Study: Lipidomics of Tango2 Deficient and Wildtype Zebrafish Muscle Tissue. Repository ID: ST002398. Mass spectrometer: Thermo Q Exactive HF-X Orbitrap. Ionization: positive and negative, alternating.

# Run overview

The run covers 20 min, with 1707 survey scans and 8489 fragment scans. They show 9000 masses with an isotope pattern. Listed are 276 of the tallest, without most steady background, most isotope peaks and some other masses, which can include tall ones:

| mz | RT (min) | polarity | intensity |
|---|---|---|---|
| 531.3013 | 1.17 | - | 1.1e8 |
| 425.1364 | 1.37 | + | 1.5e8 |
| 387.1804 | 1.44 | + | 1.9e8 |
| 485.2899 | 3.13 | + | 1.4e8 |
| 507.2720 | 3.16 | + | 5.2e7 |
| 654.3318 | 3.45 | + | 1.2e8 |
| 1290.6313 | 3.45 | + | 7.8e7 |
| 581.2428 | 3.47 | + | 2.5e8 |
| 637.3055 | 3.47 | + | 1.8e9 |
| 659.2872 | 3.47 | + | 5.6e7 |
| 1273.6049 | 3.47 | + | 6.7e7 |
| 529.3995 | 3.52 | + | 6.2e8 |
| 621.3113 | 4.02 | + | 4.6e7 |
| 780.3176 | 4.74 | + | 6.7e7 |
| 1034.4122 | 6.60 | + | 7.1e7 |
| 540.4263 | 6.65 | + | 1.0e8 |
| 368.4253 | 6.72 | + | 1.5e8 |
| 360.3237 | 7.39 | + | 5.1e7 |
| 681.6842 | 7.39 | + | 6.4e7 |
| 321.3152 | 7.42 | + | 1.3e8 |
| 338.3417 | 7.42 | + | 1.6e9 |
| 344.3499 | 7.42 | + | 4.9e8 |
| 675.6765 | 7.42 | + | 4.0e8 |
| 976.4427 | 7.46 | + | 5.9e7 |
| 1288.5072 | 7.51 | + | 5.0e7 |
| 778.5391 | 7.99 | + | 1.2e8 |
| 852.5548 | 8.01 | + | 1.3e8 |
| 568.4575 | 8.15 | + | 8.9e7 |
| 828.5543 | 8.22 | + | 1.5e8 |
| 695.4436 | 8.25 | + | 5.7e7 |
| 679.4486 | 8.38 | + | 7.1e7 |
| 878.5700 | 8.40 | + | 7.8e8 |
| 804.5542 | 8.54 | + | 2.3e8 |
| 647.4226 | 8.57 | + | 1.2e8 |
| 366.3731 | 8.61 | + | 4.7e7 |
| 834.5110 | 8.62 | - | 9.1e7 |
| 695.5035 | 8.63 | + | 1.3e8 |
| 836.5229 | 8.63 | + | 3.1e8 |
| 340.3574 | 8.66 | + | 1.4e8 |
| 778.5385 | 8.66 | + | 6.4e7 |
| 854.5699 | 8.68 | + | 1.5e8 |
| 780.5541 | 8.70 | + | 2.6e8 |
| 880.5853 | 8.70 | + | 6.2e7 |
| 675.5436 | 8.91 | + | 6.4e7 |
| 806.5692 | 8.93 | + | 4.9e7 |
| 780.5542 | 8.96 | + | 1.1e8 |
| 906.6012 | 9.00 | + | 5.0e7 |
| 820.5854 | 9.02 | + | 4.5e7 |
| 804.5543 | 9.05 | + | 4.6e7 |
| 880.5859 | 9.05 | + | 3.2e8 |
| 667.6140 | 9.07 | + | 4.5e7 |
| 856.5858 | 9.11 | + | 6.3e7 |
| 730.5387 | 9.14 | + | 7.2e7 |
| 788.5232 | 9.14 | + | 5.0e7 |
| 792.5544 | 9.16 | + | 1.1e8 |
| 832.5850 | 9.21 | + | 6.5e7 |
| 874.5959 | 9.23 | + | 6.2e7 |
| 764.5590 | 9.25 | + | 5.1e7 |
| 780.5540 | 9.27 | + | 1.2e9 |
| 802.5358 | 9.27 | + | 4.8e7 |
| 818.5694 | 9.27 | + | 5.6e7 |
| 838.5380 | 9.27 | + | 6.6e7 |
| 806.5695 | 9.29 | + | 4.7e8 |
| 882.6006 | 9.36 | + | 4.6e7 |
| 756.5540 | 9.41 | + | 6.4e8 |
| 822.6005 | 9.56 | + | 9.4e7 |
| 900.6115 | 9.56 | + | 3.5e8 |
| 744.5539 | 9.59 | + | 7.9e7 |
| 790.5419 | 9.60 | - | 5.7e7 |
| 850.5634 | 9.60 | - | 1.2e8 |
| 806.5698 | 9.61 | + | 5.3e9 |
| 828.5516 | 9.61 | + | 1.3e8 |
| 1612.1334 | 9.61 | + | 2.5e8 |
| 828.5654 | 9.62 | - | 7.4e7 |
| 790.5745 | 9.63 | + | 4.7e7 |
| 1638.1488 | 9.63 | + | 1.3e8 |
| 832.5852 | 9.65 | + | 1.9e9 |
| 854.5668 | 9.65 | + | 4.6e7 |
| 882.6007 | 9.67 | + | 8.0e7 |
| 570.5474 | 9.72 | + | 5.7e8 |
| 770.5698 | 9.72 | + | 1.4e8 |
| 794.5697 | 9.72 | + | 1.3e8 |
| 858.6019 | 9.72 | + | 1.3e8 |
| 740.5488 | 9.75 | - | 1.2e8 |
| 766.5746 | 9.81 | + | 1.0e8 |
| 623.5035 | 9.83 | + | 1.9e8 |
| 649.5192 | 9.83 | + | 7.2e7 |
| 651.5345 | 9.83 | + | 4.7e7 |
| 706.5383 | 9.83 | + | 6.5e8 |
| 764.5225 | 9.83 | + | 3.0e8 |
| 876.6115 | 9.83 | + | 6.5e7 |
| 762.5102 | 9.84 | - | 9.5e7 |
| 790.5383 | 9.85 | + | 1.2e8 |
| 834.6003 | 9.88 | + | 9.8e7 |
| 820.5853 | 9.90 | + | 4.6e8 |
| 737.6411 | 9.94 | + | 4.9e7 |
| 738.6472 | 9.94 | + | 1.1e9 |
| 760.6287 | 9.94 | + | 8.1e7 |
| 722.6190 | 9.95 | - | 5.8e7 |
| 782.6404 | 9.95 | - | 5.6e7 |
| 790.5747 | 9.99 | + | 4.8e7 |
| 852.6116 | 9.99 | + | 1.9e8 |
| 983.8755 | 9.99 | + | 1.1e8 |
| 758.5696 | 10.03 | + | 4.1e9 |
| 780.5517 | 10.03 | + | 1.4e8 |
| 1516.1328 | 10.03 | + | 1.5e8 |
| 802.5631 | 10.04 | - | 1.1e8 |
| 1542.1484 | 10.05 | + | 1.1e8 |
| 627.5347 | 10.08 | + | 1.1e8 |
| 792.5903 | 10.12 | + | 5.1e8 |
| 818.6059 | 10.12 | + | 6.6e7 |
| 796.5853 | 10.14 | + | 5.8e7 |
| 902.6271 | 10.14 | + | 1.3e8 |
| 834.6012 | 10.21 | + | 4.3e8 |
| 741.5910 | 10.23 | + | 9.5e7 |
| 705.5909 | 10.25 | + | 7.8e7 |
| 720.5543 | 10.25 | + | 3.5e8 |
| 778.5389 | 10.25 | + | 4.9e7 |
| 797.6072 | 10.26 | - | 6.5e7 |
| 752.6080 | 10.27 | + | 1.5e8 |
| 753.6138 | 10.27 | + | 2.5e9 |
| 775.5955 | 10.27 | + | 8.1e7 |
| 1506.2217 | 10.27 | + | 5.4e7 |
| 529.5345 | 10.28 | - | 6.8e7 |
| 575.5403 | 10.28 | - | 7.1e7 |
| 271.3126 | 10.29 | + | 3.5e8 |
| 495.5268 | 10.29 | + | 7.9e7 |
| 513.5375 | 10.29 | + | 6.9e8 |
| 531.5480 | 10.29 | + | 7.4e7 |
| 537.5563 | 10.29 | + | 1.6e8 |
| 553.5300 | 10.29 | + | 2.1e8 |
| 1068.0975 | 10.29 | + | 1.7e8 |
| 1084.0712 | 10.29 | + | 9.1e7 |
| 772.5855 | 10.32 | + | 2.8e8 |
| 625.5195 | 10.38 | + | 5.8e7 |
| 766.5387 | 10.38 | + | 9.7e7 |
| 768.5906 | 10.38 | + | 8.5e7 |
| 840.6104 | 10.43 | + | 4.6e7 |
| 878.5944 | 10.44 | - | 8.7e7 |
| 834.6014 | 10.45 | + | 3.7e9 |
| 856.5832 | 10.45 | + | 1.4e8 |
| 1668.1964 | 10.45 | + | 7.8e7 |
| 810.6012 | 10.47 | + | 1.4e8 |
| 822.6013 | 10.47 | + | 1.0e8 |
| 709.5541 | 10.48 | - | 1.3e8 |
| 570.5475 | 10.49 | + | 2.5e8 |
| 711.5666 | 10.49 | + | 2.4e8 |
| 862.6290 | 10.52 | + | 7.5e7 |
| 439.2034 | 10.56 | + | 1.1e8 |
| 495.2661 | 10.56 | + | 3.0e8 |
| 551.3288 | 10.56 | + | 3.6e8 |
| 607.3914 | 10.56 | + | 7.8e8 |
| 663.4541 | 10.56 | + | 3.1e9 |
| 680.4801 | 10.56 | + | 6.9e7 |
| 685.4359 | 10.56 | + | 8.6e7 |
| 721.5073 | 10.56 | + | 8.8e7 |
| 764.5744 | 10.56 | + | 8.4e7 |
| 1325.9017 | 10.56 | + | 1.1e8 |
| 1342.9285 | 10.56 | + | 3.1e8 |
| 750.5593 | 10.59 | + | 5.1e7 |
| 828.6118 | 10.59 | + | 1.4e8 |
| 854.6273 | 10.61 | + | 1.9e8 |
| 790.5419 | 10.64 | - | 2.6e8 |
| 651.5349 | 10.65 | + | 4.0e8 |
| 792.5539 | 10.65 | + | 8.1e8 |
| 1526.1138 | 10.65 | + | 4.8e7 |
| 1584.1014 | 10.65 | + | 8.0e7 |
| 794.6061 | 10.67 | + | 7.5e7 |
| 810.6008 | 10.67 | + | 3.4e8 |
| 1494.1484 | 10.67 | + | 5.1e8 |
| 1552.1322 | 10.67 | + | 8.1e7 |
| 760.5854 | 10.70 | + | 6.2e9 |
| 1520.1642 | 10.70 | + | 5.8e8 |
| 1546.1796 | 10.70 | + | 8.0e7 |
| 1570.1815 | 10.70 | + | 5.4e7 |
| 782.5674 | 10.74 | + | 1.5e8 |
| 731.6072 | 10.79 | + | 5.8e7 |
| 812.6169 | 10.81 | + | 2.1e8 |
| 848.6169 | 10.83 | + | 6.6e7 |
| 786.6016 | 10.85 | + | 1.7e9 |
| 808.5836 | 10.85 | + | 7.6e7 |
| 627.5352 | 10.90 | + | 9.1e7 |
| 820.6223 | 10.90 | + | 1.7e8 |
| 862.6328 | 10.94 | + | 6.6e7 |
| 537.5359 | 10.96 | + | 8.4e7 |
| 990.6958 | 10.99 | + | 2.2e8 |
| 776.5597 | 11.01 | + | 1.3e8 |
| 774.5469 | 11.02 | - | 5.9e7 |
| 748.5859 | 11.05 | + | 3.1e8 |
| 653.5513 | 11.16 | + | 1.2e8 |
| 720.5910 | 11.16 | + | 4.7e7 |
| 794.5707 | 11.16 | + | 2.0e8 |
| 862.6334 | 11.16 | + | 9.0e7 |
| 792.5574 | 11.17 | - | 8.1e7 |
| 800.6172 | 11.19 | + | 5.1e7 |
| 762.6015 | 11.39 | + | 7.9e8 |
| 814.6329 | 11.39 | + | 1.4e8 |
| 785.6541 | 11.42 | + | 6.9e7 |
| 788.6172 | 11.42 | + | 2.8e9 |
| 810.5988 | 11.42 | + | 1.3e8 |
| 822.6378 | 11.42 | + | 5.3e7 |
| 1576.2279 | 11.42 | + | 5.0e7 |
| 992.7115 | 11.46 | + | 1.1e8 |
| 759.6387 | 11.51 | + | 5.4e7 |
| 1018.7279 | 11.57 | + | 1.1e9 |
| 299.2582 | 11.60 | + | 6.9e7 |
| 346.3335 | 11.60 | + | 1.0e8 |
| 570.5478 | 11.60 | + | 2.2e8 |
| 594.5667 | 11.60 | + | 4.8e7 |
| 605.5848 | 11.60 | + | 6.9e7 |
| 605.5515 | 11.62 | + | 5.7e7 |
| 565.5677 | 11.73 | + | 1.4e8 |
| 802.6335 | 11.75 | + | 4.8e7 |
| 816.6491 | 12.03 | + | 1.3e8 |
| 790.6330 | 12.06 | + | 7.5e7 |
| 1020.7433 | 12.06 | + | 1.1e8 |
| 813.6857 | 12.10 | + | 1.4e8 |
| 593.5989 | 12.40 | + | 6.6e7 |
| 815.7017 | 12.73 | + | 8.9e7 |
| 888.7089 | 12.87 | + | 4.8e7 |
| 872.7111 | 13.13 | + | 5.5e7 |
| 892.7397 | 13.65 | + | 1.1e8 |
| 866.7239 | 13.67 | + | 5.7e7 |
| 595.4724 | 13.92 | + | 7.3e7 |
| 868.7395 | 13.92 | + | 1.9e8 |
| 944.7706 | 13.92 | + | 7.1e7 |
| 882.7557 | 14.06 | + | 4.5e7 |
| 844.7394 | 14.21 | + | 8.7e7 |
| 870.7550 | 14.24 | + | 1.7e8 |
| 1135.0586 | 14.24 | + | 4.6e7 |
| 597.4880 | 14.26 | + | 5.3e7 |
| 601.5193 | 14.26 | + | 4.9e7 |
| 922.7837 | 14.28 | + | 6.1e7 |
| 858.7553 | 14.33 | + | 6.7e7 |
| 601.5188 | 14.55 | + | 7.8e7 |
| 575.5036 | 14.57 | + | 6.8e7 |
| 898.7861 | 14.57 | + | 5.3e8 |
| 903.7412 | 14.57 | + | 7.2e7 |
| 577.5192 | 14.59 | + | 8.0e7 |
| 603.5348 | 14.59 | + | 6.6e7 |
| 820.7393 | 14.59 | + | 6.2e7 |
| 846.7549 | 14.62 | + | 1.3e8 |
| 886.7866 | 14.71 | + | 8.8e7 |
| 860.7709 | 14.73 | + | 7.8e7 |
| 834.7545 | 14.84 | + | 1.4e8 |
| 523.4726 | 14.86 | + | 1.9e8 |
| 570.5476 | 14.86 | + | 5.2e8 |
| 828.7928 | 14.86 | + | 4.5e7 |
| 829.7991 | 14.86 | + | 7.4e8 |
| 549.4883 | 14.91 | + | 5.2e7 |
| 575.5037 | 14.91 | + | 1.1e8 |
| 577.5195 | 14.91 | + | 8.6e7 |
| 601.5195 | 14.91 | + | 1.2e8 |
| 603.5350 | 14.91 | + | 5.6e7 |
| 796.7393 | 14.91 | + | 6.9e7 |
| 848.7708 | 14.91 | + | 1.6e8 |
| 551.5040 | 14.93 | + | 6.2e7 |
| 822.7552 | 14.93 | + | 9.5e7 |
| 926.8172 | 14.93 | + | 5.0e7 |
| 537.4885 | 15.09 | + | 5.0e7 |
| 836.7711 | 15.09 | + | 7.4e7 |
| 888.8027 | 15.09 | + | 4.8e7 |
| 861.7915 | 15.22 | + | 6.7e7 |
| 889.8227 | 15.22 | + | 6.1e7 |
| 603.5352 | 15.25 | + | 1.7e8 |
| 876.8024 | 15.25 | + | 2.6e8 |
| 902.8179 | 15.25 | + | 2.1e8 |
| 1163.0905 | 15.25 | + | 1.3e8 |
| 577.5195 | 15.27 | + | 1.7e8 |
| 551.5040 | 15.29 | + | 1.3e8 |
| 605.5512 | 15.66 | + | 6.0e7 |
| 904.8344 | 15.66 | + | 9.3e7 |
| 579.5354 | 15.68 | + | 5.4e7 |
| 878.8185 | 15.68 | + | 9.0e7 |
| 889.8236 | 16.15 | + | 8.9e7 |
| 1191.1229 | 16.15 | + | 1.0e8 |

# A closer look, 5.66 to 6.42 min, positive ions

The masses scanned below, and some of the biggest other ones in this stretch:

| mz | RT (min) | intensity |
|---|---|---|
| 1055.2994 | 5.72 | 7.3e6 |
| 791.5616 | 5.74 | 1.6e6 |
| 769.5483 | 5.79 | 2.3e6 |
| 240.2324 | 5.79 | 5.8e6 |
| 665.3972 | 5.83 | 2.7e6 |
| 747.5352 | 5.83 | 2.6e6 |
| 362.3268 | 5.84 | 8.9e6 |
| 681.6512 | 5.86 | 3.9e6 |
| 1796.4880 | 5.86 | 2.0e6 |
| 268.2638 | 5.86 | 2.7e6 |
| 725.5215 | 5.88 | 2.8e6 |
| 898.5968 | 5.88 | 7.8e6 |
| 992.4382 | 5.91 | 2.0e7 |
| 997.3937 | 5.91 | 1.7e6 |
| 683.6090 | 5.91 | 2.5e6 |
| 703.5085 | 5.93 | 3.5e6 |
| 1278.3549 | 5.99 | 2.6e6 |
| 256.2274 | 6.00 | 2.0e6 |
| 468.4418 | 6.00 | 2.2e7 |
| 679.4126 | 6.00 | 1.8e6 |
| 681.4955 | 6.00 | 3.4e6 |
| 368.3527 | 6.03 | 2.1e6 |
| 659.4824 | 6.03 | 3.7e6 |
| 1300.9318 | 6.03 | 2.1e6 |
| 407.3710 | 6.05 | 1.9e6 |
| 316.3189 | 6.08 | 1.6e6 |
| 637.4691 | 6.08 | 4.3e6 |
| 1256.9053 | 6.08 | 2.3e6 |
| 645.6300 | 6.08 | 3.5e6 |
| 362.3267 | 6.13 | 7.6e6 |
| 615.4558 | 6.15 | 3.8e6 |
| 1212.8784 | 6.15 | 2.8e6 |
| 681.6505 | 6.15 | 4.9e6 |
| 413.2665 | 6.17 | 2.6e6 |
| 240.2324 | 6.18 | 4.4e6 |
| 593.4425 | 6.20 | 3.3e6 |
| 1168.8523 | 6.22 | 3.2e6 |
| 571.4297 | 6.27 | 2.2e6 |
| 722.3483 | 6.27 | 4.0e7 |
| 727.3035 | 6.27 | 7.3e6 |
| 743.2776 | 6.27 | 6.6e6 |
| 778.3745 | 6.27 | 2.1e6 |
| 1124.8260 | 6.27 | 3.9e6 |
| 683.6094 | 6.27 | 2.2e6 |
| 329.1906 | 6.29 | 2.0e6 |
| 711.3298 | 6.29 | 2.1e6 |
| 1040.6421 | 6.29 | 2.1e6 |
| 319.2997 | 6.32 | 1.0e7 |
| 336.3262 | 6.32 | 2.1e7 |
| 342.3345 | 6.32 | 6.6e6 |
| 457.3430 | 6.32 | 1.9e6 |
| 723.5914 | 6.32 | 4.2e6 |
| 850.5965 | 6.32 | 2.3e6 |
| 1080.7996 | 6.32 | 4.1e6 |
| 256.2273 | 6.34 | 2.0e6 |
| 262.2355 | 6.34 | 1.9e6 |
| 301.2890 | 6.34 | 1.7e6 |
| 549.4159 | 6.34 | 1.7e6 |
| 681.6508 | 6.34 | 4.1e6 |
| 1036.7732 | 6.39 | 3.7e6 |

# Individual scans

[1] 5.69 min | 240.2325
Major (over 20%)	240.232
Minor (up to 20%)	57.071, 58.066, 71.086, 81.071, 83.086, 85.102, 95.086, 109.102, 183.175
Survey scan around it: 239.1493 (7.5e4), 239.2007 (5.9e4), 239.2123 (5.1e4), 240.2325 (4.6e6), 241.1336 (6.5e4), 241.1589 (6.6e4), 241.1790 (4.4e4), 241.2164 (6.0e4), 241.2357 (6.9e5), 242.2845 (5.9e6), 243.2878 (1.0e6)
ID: Composition C15H30NO+; not identified further.
Annotated peaks:
240.232 precursor
183.175 C12H23O+
109.102 C8H13+
95.086 C7H11+
85.102 C6H13+
83.086 C6H11+
81.071 C6H9+
71.086 C5H11+
58.066 C3H8N+
57.071 C4H9+

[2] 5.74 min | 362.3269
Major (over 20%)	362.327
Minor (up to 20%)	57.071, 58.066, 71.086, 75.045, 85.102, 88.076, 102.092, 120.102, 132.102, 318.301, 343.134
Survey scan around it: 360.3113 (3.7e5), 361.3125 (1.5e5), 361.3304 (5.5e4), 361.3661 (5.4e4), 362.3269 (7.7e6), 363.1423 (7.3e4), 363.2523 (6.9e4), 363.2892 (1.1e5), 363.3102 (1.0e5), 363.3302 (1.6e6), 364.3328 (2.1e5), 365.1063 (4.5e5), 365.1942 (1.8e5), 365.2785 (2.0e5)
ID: Composition C20H44NO4+; not identified further. Class: Organonitrogen compounds.
Annotated peaks:
362.327 precursor
318.301 C18H40NO3+
132.102 C6H14NO2+
120.102 C5H14NO2+
102.092 C5H12NO+
88.076 C4H10NO+
85.102 C6H13+
75.045 C3H7O2+
71.086 C5H11+
58.066 C3H8N+
57.071 C4H9+

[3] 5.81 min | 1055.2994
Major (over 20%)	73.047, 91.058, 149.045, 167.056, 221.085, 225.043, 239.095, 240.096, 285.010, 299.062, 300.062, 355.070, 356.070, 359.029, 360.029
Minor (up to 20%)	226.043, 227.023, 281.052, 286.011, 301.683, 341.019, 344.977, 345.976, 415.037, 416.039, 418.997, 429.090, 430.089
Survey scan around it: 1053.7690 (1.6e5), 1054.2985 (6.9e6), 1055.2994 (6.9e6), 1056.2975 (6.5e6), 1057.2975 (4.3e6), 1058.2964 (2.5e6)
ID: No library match. Formula: undetermined. Small ions: 149.045 C5H9O5+.

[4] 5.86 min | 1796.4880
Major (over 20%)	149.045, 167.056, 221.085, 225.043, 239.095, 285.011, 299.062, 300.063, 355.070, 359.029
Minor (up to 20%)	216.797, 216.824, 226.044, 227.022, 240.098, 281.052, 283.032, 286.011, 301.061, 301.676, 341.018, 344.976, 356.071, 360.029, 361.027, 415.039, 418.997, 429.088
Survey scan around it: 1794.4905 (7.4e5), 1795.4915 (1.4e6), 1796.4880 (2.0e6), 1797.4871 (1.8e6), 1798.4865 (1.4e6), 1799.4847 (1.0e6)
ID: Reads as siloxane background ion.

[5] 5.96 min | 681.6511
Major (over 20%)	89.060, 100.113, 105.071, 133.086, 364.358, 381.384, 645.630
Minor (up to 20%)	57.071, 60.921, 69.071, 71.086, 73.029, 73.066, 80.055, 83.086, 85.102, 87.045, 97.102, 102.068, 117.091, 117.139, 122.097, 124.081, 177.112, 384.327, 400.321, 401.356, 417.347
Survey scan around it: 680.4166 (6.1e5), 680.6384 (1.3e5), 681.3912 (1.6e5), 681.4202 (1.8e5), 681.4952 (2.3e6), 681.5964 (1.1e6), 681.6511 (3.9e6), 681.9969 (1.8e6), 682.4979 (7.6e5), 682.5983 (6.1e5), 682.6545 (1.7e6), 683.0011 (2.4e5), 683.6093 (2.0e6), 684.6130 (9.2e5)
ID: Ion C42H85N2O4+, likely [M+H]+ of C42H84N2O4; structure open. Class: Fatty Acyls.
Annotated peaks:
645.630 C42H81N2O2+
381.384 C24H49N2O+
364.358 C24H46NO+
122.097 C8H12N+
117.139 C6H17N2+
117.091 C6H13O2+
105.071 C8H9+
100.113 C6H14N+
97.102 C7H13+
87.045 C4H7O2+
85.102 C6H13+
83.086 C6H11+
73.066 C4H9O+
73.029 C3H5O2+
71.086 C5H11+
57.071 C4H9+

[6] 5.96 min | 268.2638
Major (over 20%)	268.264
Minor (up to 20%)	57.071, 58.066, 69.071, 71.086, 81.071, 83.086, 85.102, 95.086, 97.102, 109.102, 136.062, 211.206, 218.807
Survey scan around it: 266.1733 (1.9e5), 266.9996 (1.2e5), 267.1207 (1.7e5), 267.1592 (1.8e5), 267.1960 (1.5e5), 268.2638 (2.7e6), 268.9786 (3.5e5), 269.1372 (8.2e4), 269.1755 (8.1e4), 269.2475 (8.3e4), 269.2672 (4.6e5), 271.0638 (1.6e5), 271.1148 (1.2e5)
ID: Composition C17H34NO+; not identified further.
Annotated peaks:
268.264 precursor
211.206 C14H27O+
109.102 C8H13+
97.102 C7H13+
95.086 C7H11+
85.102 C6H13+
83.086 C6H11+
81.071 C6H9+
71.086 C5H11+
69.071 C5H9+
58.066 C3H8N+
57.071 C4H9+

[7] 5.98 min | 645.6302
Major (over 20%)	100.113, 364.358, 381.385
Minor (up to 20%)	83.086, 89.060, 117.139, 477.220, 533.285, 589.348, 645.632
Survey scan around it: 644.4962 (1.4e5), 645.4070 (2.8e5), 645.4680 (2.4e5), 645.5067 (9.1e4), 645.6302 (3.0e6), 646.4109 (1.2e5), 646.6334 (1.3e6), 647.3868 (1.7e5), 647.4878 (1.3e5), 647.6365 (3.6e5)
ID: Ion C42H81N2O2+, likely [M+H]+ of C42H80N2O2; structure open.
Annotated peaks:
645.632 precursor
381.385 C24H49N2O+
364.358 C24H46NO+
117.139 C6H17N2+
100.113 C6H14N+
Possible structures for C42H80N2O2 [M+H]+ (probability):
0.58 N-[6-[[(Z)-octadec-9-enoyl]amino]hexyl]octadec-9-enamide, CCCCCCCCC=CCCCCCCCC(=O)NCCCCCCNC(=O)CCCCCCCC=CCCCCCCCC
0.42 something else

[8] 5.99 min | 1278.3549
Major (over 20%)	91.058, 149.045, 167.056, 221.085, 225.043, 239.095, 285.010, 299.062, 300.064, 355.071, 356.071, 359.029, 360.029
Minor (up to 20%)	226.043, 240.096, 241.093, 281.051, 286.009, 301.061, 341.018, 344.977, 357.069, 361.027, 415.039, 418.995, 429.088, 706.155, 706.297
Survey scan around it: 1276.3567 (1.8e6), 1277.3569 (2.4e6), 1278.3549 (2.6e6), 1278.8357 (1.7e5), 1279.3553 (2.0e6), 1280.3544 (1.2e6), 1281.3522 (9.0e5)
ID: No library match. Formula: undetermined. Small ions: 149.045 C5H9O5+.

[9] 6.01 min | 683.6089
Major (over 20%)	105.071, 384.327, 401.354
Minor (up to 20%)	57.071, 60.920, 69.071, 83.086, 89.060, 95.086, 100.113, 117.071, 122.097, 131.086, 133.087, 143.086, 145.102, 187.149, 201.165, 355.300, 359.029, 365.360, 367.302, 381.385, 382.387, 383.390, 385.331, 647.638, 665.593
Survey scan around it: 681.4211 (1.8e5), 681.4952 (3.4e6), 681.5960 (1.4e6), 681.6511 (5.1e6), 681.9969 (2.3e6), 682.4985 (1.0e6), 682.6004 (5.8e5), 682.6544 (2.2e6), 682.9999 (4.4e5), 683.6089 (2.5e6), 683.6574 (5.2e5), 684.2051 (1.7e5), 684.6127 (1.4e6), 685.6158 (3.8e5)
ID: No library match. Formula candidates: C44H79N2O3+ 0.48. Small ions: 145.102 C11H13+, 131.086 C10H11+, 117.071 C9H9+, 105.071 C8H9+, 100.113 C6H14N+, 89.060 C4H9O2+.

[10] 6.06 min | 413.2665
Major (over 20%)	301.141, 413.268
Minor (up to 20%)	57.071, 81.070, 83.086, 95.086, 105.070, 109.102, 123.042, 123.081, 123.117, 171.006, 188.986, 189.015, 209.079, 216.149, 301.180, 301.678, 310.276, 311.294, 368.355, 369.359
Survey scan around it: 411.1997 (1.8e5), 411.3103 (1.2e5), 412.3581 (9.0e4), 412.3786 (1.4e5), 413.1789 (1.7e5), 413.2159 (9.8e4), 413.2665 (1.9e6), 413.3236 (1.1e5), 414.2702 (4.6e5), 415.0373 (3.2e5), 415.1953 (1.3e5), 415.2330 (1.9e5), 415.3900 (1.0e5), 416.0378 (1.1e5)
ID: [M+Na]+ of C24H38O4; a weak lead is Diisooctyl phthalate, CC(C)CCCCCOC(=O)c1ccccc1C(=O)OCCCCCC(C)C or something close to it. Class: Benzene and substituted derivatives.
Annotated peaks:
413.268 precursor
301.180 C17H26NaO3+
301.141 C16H22NaO4+
209.079 C9H14NaO4+
123.117 C9H15+
123.081 C8H11O+
123.042 C5H8NaO2+
109.102 C8H13+
105.070 C8H9+
95.086 C7H11+
83.086 C6H11+
81.070 C6H9+
57.071 C4H9+

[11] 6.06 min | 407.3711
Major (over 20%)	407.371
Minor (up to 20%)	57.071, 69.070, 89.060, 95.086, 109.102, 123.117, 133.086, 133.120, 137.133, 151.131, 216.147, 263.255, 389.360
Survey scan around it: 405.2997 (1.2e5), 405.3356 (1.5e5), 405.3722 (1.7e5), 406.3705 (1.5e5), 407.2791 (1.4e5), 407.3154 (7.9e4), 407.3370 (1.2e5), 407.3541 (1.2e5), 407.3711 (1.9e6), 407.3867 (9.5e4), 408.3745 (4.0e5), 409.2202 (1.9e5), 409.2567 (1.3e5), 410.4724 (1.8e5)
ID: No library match. Formula: undetermined. Small ions: 137.133 C10H17+, 133.086 C6H13O3+, 123.117 C9H15+, 109.102 C8H13+, 95.086 C7H11+, 89.060 C4H9O2+, 69.070 C5H9+, 57.071 C4H9+.

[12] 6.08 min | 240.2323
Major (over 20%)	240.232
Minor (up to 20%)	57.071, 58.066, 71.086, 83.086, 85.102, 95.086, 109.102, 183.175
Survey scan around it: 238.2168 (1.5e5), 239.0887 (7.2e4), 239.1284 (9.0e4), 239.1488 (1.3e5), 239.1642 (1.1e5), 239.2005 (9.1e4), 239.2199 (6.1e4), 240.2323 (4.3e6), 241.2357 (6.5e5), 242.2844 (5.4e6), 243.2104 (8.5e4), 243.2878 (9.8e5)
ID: Composition C15H30NO+; not identified further.
Annotated peaks:
240.232 precursor
183.175 C12H23O+
109.102 C8H13+
95.086 C7H11+
85.102 C6H13+
83.086 C6H11+
71.086 C5H11+
58.066 C3H8N+
57.071 C4H9+

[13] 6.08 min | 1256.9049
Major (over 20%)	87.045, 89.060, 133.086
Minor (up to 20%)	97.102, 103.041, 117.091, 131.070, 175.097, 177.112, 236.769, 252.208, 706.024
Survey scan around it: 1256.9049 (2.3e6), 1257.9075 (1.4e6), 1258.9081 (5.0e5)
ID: Ion C62H130NO23+, likely [M+NH4]+ of C62H126O23; structure open.
Annotated peaks:
177.112 C8H17O4+
175.097 C8H15O4+
133.086 C6H13O3+
131.070 C6H11O3+
117.091 C6H13O2+
97.102 C7H13+
89.060 C4H9O2+
87.045 C4H7O2+
Possible structures for C62H126O23 [M+NH4]+ (probability):
0.41 CCCCCCCCCCCCCCCCCCOCCOCCOCCOCCOCCOCCOCCOCCOCCOCCOCCOCCOCCOCCOCCOCCOCCOCCOCCOCCOCCOCCO
0.59 something else

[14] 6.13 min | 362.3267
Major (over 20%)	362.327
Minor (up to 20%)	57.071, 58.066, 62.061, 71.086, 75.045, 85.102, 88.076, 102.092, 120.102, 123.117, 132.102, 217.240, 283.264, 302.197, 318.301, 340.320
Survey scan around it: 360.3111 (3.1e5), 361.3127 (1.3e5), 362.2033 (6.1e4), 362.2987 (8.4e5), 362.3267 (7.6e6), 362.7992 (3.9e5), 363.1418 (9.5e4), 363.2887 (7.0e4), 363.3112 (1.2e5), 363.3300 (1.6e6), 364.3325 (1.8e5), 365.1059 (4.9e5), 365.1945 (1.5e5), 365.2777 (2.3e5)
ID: Composition C20H44NO4+; not identified further. Class: Organonitrogen compounds.
Annotated peaks:
362.327 precursor
318.301 C18H40NO3+
283.264 C18H35O2+
132.102 C6H14NO2+
123.117 C9H15+
120.102 C5H14NO2+
102.092 C5H12NO+
88.076 C4H10NO+
85.102 C6H13+
75.045 C3H7O2+
71.086 C5H11+
62.061 C2H8NO+
58.066 C3H8N+
57.071 C4H9+

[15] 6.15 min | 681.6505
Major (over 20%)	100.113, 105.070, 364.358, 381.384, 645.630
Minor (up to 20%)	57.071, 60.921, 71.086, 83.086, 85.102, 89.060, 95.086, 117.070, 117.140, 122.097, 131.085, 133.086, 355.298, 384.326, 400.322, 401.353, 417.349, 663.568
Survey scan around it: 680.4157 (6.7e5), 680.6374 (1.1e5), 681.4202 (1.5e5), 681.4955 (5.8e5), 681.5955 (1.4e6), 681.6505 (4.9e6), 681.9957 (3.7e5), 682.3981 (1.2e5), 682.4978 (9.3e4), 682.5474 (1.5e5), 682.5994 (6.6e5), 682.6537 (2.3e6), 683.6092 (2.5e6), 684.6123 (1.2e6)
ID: Ion C42H85N2O4+, likely [M+H]+ of C42H84N2O4; structure open. Class: Fatty Acyls.
Annotated peaks:
645.630 C42H81N2O2+
381.384 C24H49N2O+
364.358 C24H46NO+
131.085 C10H11+
122.097 C8H12N+
117.140 C6H17N2+
105.070 C8H9+
100.113 C6H14N+
57.071 C4H9+

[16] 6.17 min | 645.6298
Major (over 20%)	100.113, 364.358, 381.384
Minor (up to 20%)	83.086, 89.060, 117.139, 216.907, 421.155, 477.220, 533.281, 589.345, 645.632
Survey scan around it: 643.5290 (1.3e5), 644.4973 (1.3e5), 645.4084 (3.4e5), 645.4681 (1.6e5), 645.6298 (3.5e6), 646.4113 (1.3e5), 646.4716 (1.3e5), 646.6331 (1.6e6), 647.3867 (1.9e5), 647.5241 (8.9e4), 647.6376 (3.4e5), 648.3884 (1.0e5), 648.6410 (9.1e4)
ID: Ion C42H81N2O2+, likely [M+H]+ of C42H80N2O2; structure open.
Annotated peaks:
645.632 precursor
381.384 C24H49N2O+
364.358 C24H46NO+
117.139 C6H17N2+
100.113 C6H14N+
Possible structures for C42H80N2O2 [M+H]+ (probability):
0.58 N-[6-[[(Z)-octadec-9-enoyl]amino]hexyl]octadec-9-enamide, CCCCCCCCC=CCCCCCCCC(=O)NCCCCCCNC(=O)CCCCCCCC=CCCCCCCCC
0.42 something else

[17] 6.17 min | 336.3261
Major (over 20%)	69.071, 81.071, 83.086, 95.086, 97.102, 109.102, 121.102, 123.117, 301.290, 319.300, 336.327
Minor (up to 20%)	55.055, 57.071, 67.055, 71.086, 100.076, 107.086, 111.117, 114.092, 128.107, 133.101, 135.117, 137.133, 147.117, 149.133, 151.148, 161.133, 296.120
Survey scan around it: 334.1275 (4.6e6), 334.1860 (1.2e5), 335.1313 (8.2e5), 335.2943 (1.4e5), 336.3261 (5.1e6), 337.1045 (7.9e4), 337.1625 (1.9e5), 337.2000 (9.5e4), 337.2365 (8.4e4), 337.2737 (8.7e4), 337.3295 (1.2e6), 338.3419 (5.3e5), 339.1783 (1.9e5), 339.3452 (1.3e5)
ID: Ion C22H42NO+, likely [M+H]+ of C22H41NO; structure open.
Annotated peaks:
336.327 precursor
319.300 C22H39O+
301.290 C22H37+
161.133 C12H17+
151.148 C11H19+
149.133 C11H17+
147.117 C11H15+
137.133 C10H17+
135.117 C10H15+
133.101 C10H13+
128.107 C7H14NO+
123.117 C9H15+
121.102 C9H13+
114.092 C6H12NO+
111.117 C8H15+
109.102 C8H13+
107.086 C8H11+
100.076 C5H10NO+
97.102 C7H13+
95.086 C7H11+
83.086 C6H11+
81.071 C6H9+
71.086 C5H11+
69.071 C5H9+
67.055 C5H7+
57.071 C4H9+
55.055 C4H7+

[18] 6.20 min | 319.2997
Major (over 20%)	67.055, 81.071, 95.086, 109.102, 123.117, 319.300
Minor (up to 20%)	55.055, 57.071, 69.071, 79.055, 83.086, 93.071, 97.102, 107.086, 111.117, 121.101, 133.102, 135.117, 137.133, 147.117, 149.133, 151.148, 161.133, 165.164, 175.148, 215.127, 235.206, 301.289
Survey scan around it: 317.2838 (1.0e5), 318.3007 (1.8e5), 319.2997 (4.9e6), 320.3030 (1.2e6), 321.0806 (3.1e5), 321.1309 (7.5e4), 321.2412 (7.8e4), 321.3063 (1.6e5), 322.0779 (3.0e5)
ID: Elutes with scan 17, and together they fit one molecule, C22H41NO, as [M+H]+ there and [M+H-NH3]+ here. That would make the ion C22H39O+.
Annotated peaks:
319.300 precursor
301.289 C22H37+
235.206 C16H27O+
175.148 C13H19+
165.164 C12H21+
161.133 C12H17+
151.148 C11H19+
149.133 C11H17+
147.117 C11H15+
137.133 C10H17+
135.117 C10H15+
133.102 C10H13+
123.117 C9H15+
121.101 C9H13+
111.117 C8H15+
109.102 C8H13+
107.086 C8H11+
97.102 C7H13+
95.086 C7H11+
93.071 C7H9+
83.086 C6H11+
81.071 C6H9+
79.055 C6H7+
69.071 C5H9+
67.055 C5H7+
57.071 C4H9+
55.055 C4H7+

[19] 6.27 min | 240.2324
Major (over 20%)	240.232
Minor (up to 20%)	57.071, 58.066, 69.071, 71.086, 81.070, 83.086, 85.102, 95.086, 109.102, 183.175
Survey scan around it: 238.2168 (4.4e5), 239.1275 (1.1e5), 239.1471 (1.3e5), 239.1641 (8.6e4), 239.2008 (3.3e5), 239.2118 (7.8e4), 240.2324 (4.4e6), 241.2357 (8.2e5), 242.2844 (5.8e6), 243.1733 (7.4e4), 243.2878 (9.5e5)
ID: Composition C15H30NO+; not identified further.
Annotated peaks:
240.232 precursor
183.175 C12H23O+
109.102 C8H13+
95.086 C7H11+
85.102 C6H13+
83.086 C6H11+
81.070 C6H9+
71.086 C5H11+
69.071 C5H9+
58.066 C3H8N+
57.071 C4H9+

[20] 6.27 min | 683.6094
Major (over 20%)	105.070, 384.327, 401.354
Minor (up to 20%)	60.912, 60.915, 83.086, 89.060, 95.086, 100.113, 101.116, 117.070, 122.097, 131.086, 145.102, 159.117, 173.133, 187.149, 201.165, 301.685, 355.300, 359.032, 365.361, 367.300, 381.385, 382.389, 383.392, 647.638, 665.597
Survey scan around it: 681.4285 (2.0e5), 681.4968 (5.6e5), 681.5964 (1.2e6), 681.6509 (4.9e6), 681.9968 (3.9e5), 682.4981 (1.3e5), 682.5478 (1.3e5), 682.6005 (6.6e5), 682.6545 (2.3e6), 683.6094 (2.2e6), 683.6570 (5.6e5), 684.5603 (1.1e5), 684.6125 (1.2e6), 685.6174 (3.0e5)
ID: Formula C44H78N2O3 ([M+H]+), rings plus double bonds: 7. No structure assigned.
Annotated peaks:
401.354 C26H45N2O+
384.327 C26H42NO+
381.385 C24H49N2O+
355.300 C25H39O+
145.102 C11H13+
131.086 C10H11+
117.070 C9H9+
105.070 C8H9+
100.113 C6H14N+

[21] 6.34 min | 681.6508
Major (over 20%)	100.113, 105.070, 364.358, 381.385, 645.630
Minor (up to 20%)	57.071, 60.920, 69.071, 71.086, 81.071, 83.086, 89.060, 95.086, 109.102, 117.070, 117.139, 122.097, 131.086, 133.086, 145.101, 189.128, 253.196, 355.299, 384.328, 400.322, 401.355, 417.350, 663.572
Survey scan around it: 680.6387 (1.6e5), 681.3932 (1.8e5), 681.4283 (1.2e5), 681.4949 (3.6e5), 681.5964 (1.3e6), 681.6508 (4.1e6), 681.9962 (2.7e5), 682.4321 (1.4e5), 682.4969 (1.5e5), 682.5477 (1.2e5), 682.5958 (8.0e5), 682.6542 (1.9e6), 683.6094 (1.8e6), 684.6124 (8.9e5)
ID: Ion C42H85N2O4+, likely [M+H]+ of C42H84N2O4; structure open. Class: Fatty Acyls.
Annotated peaks:
645.630 C42H81N2O2+
381.385 C24H49N2O+
364.358 C24H46NO+
189.128 C13H17O+
131.086 C10H11+
122.097 C8H12N+
117.139 C6H17N2+
105.070 C8H9+
100.113 C6H14N+

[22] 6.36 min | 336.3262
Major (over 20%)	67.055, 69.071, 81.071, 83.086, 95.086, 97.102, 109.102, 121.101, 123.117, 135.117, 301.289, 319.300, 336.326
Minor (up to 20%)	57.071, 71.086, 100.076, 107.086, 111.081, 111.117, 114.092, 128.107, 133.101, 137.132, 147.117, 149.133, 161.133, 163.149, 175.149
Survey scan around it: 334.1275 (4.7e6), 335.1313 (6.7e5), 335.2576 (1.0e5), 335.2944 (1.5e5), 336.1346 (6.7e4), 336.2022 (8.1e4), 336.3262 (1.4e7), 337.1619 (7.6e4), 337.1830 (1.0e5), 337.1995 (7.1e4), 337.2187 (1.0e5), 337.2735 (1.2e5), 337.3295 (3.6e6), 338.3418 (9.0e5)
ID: Ion C22H42NO+, likely [M+H]+ of C22H41NO; structure open.
Annotated peaks:
336.326 precursor
319.300 C22H39O+
301.289 C22H37+
175.149 C13H19+
163.149 C12H19+
161.133 C12H17+
149.133 C11H17+
147.117 C11H15+
135.117 C10H15+
133.101 C10H13+
128.107 C7H14NO+
123.117 C9H15+
121.101 C9H13+
114.092 C6H12NO+
111.117 C8H15+
111.081 C7H11O+
109.102 C8H13+
107.086 C8H11+
100.076 C5H10NO+
97.102 C7H13+
95.086 C7H11+
83.086 C6H11+
81.071 C6H9+
71.086 C5H11+
69.071 C5H9+
67.055 C5H7+
57.071 C4H9+

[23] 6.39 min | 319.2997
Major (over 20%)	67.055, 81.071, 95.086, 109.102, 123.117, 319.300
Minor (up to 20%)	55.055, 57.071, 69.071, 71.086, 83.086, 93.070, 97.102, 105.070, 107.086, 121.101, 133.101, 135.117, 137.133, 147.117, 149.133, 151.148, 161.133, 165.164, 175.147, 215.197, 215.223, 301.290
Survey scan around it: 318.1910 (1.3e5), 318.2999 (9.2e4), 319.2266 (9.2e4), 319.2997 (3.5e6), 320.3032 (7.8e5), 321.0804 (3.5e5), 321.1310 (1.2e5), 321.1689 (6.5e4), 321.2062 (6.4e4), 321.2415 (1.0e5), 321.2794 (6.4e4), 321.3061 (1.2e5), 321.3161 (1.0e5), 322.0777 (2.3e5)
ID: This mass peaks at the same time as that of scan 17, and together they fit one molecule, C22H41NO, as [M+H]+ there and [M+H-NH3]+ here. So this ion is probably C22H39O+.
Annotated peaks:
319.300 precursor
301.290 C22H37+
165.164 C12H21+
161.133 C12H17+
151.148 C11H19+
149.133 C11H17+
147.117 C11H15+
137.133 C10H17+
135.117 C10H15+
133.101 C10H13+
123.117 C9H15+
121.101 C9H13+
109.102 C8H13+
107.086 C8H11+
105.070 C8H9+
97.102 C7H13+
95.086 C7H11+
93.070 C7H9+
83.086 C6H11+
81.071 C6H9+
71.086 C5H11+
69.071 C5H9+
67.055 C5H7+
57.071 C4H9+
55.055 C4H7+

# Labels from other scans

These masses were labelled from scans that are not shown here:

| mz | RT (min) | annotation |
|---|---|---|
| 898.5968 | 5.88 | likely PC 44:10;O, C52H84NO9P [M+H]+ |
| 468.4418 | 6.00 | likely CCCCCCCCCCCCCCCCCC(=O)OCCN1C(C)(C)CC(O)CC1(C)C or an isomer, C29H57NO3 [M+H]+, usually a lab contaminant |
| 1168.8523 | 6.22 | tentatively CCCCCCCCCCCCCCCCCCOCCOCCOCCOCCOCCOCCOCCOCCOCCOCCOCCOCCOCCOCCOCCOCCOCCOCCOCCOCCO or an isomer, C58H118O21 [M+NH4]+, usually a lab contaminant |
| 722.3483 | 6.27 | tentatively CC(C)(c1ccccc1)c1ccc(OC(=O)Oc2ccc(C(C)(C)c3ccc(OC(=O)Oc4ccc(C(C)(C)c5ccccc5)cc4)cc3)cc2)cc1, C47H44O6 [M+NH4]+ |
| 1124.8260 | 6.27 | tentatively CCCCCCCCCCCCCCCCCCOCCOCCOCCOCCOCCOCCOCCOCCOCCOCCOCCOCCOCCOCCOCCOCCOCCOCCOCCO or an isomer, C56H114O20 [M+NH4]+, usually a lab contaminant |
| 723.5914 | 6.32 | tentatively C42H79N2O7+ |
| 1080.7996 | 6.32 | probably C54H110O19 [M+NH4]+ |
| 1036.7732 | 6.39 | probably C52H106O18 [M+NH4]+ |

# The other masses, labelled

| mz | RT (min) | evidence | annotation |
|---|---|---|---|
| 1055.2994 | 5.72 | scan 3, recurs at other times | unlabelled (perhaps background, or a peak's tail) |
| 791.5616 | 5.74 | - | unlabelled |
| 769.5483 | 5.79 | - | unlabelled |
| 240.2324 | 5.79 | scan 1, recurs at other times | C15H30NO+ (perhaps background, or a peak's tail) |
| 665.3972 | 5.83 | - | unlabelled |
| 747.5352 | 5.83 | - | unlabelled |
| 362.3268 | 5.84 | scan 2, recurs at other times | C20H44NO4+ (perhaps background, or a peak's tail) |
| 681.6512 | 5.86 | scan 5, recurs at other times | probably C42H84N2O4 [M+H]+ (perhaps background, or a peak's tail) |
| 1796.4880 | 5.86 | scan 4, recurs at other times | probably a siloxane background ion (perhaps background, or a peak's tail) |
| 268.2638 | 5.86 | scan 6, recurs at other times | C17H34NO+ (perhaps background, or a peak's tail) |
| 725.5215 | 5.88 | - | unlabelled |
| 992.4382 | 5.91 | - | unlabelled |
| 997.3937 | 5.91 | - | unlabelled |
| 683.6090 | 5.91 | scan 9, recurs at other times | unlabelled (perhaps background, or a peak's tail) |
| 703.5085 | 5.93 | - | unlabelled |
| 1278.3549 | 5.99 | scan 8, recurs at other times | unlabelled (perhaps background, or a peak's tail) |
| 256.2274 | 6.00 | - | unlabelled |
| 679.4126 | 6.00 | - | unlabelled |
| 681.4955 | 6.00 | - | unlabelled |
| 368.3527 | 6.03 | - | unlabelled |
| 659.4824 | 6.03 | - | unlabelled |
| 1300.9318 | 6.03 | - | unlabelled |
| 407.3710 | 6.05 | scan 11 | unlabelled |
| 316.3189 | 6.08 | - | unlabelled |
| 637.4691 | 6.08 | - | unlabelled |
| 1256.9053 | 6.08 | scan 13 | probably C62H126O23 [M+NH4]+ |
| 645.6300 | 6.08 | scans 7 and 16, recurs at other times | probably C42H80N2O2 [M+H]+ (perhaps background, or a peak's tail) |
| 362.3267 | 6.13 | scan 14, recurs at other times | C20H44NO4+ (perhaps background, or a peak's tail) |
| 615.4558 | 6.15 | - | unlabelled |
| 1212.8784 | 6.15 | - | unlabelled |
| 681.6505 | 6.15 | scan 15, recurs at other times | probably C42H84N2O4 [M+H]+ (perhaps background, or a peak's tail) |
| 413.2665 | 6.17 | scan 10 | tentatively Diisooctyl phthalate or an isomer, C24H38O4 [M+Na]+, usually a lab contaminant |
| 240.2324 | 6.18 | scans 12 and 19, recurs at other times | C15H30NO+ (perhaps background, or a peak's tail) |
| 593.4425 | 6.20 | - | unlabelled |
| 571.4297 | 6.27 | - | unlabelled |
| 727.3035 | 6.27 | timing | probably [M+Na]+ of the molecule that gives 722.3483 (C47H44O6) |
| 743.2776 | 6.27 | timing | probably [M+K]+ of the molecule that gives 722.3483 (C47H44O6) |
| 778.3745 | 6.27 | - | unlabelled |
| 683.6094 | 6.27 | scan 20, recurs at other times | probably C44H78N2O3 [M+H]+ (perhaps background, or a peak's tail) |
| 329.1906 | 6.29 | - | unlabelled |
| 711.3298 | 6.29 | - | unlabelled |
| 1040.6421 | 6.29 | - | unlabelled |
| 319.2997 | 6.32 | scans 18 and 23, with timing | probably [M+H-NH3]+ of the molecule that gives 336.3262 (C22H41NO) |
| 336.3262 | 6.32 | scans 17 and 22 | probably C22H41NO [M+H]+ |
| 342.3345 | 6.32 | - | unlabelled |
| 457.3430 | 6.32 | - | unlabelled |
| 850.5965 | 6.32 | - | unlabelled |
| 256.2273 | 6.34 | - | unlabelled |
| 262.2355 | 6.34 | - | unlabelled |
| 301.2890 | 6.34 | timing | probably an in-source fragment of the molecule that gives 336.3262 (C22H41NO) |
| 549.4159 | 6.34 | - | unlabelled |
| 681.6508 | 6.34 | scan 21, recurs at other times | probably C42H84N2O4 [M+H]+ (perhaps background, or a peak's tail) |

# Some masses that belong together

- At 6.27 min, 3 masses probably come from one molecule, tentatively CC(C)(c1ccccc1)c1ccc(OC(=O)Oc2ccc(C(C)(C)c3ccc(OC(=O)Oc4ccc(C(C)(C)c5ccccc5)cc4)cc3)cc2)cc1 (C47H44O6): 722.3483 [M+NH4]+, 727.3035 [M+Na]+ and 743.2776 [M+K]+.
- At 6.32 min, 3 masses probably come from one molecule, C22H41NO: 336.3262 [M+H]+, 319.2997 [M+H-NH3]+ and 301.2890 fragment.